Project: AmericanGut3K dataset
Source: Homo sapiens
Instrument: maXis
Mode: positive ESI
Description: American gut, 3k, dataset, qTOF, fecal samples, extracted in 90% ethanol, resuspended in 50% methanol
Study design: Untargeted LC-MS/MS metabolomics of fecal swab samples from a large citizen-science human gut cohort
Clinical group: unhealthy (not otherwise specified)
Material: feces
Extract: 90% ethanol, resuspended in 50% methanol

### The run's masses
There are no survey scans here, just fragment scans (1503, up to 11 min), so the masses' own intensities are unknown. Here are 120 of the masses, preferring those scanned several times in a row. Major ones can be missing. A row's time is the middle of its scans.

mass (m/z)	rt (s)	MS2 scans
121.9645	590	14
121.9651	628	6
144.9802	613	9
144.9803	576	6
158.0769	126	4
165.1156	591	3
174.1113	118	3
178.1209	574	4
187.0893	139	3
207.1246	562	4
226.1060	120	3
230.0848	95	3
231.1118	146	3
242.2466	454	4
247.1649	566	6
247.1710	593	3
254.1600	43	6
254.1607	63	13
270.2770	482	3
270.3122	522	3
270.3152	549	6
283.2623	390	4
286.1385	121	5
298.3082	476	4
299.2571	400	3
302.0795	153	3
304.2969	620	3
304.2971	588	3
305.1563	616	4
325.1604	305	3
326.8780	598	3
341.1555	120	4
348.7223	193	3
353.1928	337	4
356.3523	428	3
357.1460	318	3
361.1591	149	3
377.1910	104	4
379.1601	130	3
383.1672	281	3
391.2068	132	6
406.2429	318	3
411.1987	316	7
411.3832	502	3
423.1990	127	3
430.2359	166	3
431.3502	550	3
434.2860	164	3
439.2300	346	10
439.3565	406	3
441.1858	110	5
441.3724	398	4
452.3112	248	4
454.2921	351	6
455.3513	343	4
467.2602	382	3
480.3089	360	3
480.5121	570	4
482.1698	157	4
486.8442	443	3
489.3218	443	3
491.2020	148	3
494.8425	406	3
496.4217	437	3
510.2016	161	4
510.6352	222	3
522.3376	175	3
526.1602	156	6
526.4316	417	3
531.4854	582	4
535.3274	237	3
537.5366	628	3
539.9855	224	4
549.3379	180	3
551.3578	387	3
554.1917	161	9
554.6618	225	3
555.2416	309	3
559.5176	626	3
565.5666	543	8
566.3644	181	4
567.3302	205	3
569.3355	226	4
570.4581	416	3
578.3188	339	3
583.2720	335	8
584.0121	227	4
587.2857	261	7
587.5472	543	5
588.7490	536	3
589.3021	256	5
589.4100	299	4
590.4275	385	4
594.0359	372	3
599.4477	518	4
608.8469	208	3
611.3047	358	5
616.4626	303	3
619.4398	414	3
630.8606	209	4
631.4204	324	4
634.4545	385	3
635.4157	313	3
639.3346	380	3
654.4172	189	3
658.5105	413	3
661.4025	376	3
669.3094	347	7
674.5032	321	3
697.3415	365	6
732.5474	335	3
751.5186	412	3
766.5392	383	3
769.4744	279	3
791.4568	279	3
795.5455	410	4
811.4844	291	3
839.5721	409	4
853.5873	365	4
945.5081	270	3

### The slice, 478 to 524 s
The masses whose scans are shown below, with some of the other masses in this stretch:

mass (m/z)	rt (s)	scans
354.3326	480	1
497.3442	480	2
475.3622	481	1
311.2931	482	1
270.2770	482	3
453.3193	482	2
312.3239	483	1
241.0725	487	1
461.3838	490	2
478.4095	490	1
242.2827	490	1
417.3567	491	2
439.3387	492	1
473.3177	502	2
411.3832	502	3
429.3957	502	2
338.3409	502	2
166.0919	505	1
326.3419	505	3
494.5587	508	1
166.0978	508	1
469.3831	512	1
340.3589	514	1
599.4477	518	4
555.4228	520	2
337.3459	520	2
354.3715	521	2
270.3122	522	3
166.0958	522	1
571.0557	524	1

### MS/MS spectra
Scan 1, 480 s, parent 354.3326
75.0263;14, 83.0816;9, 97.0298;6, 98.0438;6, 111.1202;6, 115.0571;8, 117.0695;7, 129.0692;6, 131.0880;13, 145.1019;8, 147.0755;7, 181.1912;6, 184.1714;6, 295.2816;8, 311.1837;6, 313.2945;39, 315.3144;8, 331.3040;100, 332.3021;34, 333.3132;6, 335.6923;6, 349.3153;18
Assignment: Low-mass fragments fit 147.0755 C5H11N2O3+, 145.1019 C11H13+, 129.0692 C10H9+, 117.0695 C9H9+.

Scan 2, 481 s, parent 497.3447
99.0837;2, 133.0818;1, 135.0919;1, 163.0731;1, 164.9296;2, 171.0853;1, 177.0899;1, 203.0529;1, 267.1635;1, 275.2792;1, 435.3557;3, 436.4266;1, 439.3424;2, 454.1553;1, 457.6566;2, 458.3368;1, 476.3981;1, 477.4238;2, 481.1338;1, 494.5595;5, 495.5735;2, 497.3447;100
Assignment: Ion formula probably C28H49O7+. This scan alone may not settle the call.

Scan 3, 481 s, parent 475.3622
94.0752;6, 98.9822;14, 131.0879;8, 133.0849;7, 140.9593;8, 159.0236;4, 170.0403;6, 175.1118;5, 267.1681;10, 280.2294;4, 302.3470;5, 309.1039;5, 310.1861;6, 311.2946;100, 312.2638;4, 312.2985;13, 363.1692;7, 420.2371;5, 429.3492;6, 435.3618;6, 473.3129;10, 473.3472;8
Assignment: [M+H]+ of C26H50O7; a weak lead is 2-[2-[2-(2-octadecanoyloxyethoxy)ethoxy]ethoxy]acetic acid, CCCCCCCCCCCCCCCCCC(=O)OCCOCCOCCOCC(=O)O or something close to it.
Assigned peaks: 175.1118 = C12H15O+ | 311.2946 = C20H39O2+

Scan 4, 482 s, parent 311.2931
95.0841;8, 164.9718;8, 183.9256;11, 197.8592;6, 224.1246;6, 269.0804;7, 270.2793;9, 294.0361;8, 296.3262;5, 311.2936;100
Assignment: The ion is C20H39O2+. This scan alone may not settle the call.

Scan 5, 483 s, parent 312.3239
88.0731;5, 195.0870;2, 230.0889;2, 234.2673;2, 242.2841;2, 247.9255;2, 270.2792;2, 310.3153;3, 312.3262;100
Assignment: The ion is C20H42NO+. This scan alone may not settle the call.

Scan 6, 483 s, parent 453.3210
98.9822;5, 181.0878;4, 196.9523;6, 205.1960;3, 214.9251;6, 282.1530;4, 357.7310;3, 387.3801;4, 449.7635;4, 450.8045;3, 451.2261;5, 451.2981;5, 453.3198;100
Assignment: Ion formula probably C24H46NaO6+. This scan alone may not settle the call.

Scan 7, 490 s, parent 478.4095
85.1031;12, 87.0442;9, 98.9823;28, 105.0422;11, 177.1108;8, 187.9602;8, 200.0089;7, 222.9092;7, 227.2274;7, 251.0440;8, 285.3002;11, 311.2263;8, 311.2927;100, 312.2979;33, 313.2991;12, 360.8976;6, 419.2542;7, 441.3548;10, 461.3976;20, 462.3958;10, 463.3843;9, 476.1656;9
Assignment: Ion formula probably C26H56NO6+. Some main peaks are unassigned, so the spectrum may be mixed.

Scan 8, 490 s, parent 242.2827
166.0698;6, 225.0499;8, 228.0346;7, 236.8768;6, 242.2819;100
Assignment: Ion formula probably C16H36N+. This scan alone may not settle the call.

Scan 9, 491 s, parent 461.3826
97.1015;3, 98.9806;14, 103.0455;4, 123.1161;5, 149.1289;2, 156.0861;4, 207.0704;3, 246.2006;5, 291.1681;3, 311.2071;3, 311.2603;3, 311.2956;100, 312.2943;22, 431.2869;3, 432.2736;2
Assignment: C26H53O6+; most likely C26H52O6 as [M+H]+. No structure assigned. Likely class: Fatty Acyls.
Assigned peaks: 123.1161 = C9H15+ | 311.2956 = C20H39O2+

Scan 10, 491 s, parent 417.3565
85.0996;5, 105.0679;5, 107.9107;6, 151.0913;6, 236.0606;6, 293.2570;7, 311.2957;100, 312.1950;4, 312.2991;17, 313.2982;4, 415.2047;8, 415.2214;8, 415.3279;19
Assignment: C24H49O5+; most likely C24H48O5 as [M+H]+. No structure assigned. This scan alone may not settle the call.
Assigned peaks: 311.2957 = C20H39O2+
Ranked candidates for C24H48O5 [M+H]+: 25% 2-[2-(2-hydroxyethoxy)ethoxy]ethyl 16-methylheptadecanoate, CC(C)CCCCCCCCCCCCCCC(=O)OCCOCCOCCO | 14% 2-[2-(2-hydroxyethoxy)ethoxy]ethyl octadecanoate, CCCCCCCCCCCCCCCCCC(=O)OCCOCCOCCO | 4% 2-[2-(2-hydroxyethoxy)ethoxy]ethyl 2-octyldecanoate, CCCCCCCCC(CCCCCCCC)C(=O)OCCOCCOCCO | 3% CCCCCCCCCCCC1(CCCCCCOCC(CO)OC)OCCO1 | 3% 3-[6-(3-decyl-1,4-dioxan-2-yl)hexoxy]-2-methoxypropan-1-ol, CCCCCCCCCCC1OCCOC1CCCCCCOCC(CO)OC | 51% something else

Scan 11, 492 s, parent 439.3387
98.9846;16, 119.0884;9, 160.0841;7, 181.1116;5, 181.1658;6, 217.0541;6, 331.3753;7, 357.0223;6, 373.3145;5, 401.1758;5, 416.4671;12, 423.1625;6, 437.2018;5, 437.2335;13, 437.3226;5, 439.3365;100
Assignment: Comes out with scan 10, and the two masses fit one molecule, C24H48O5, as [M+H]+ there and [M+Na]+ here. That would make the ion C24H48NaO5+.

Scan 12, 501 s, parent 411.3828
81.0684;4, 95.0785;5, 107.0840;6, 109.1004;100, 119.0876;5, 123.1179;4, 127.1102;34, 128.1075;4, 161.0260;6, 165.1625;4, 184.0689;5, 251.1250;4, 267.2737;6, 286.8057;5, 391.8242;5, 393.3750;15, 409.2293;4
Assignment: C26H51O3+; most likely C26H50O3 as [M+H]+. No structure assigned. This scan alone may not settle the call.
Assigned peaks: 109.1004 = C8H13+

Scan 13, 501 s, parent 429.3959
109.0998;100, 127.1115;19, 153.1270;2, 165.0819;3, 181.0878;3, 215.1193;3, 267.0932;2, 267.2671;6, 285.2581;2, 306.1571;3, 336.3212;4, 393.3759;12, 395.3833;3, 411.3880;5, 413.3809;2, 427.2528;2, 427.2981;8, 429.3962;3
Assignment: Ion formula probably C26H53O4+. This scan alone may not settle the call.

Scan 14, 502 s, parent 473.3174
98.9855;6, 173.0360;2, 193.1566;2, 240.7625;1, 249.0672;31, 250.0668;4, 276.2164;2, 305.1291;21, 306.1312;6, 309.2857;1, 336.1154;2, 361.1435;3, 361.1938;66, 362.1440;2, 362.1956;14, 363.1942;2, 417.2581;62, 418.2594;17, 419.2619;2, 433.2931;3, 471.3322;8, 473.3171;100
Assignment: Ion formula probably C31H41N2O2+. This scan alone may not settle the call.

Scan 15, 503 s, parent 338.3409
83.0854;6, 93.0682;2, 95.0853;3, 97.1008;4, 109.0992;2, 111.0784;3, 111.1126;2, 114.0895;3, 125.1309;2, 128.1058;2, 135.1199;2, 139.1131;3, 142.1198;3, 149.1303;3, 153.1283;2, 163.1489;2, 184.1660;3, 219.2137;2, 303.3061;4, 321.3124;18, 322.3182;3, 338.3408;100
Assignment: The ion is C22H44NO+. This scan alone may not settle the call.

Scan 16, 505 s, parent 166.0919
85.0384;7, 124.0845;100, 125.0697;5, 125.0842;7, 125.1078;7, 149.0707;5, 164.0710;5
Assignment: Unassigned.

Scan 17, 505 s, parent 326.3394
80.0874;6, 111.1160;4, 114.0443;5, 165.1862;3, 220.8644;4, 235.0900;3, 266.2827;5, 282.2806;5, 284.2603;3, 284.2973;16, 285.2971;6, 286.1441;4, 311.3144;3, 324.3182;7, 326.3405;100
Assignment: The ion is C21H44NO+. This scan alone may not settle the call.

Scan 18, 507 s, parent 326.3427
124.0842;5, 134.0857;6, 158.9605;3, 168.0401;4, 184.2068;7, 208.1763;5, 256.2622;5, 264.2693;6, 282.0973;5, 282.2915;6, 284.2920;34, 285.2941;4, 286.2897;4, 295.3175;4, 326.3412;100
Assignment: Ion formula probably C21H44NO+.

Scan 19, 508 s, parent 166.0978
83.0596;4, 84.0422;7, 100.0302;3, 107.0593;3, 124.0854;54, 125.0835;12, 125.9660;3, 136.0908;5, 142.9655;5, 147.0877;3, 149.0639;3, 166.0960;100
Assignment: Ion formula probably C8H12N3O+. This scan alone may not settle the call.

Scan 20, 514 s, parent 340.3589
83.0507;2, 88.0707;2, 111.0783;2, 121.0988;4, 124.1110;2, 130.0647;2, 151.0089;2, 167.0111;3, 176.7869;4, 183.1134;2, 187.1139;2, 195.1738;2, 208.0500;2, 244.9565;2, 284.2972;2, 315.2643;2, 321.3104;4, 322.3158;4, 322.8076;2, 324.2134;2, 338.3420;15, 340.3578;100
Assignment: The ion is C22H46NO+. This scan alone may not settle the call.

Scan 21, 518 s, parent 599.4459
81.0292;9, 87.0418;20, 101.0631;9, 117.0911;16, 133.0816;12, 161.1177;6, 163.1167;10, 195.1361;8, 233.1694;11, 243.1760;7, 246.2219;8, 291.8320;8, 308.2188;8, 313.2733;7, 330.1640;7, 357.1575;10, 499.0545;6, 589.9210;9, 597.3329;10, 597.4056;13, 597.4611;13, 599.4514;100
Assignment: Ion formula probably C32H64NaO8+. This scan alone may not settle the call.

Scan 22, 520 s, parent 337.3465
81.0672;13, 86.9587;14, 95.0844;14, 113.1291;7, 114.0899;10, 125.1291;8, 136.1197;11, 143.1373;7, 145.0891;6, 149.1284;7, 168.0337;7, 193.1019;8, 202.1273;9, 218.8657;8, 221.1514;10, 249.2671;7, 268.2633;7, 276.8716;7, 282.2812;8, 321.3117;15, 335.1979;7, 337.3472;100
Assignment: The ion is C23H45O+. This scan alone may not settle the call.

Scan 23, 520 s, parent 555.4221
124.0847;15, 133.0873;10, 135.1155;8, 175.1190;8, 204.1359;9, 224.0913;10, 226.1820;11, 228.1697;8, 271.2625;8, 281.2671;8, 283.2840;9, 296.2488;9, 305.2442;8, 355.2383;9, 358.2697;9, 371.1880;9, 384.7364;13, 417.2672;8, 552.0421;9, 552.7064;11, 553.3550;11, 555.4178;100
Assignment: The ion is C30H60NaO7+. This scan alone may not settle the call.

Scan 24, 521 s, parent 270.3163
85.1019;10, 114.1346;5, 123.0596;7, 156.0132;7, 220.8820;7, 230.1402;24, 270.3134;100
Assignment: Ion formula probably C18H40N+.

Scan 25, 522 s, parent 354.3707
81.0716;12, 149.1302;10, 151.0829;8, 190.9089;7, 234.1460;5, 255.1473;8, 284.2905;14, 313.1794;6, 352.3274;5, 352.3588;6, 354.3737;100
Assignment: Ion formula probably C23H48NO+. This scan alone may not settle the call.

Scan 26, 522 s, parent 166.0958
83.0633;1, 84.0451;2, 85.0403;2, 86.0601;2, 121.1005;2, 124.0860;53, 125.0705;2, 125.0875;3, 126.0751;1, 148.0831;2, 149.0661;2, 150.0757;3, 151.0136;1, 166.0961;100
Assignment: C8H12N3O+; most likely C8H11N3O as [M+H]+. No structure assigned.
Assigned peaks: 84.0451 = C4H6NO+ (C4H6N2 lost) | 124.0860 = C6H10N3+ (C2H2O lost) | 125.0705 = C6H9N2O+ (C2H3N lost) | 166.0961 = precursor
Ranked candidates for C8H11N3O [M+H]+: 8% CC(=O)Nc1ccc(C)c(N)n1 (in silico) | 4% CC(=O)Nc1cc(C)cc(N)n1 (in silico) | 3% CC(=O)Nc1nc(N)ccc1C (in silico) | 85% something else

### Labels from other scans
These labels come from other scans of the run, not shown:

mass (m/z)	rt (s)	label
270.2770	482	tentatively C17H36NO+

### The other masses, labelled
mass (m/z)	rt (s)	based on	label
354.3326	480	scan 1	no label
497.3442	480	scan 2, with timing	tentatively C28H49O7+, though it may just be [M+Na]+ of the molecule that gives 475.3622 (C26H50O7), usually a lab contaminant
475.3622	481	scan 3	tentatively 2-[2-[2-(2-octadecanoyloxyethoxy)ethoxy]ethoxy]acetic acid or an isomer, C26H50O7 [M+H]+, usually a lab contaminant
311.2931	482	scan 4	probably C20H39O2+
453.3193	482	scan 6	tentatively C24H46NaO6+
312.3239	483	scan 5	probably C20H42NO+
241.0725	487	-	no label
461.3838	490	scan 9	probably C26H52O6 [M+H]+
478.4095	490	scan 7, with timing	probably [M+NH4]+ of the molecule that gives 461.3838 (C26H52O6)
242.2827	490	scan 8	tentatively C16H36N+
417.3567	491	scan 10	probably C24H48O5 [M+H]+
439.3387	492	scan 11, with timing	probably [M+Na]+ of the molecule that gives 417.3567 (C24H48O5)
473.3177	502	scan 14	tentatively C31H41N2O2+
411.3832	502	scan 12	probably C26H50O3 [M+H]+
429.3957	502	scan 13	tentatively C26H53O4+
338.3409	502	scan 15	probably C22H44NO+
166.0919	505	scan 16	no label
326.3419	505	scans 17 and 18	probably C21H44NO+
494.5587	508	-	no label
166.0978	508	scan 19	tentatively C8H12N3O+
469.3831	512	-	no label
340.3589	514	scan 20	probably C22H46NO+
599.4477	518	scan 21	tentatively C32H64NaO8+
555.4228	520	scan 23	probably C30H60NaO7+
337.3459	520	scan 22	probably C23H45O+
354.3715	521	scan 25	tentatively C23H48NO+
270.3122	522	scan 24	tentatively C18H40N+
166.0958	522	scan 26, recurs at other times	probably C8H11N3O [M+H]+ (perhaps background, or a peak's tail)
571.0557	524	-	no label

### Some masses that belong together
- At 490 s, 2 masses probably come from one molecule, C26H52O6: 461.3838 [M+H]+ and 478.4095 [M+NH4]+.
- At 491 s, 2 masses probably come from one molecule, C24H48O5: 417.3567 [M+H]+ and 439.3387 [M+Na]+.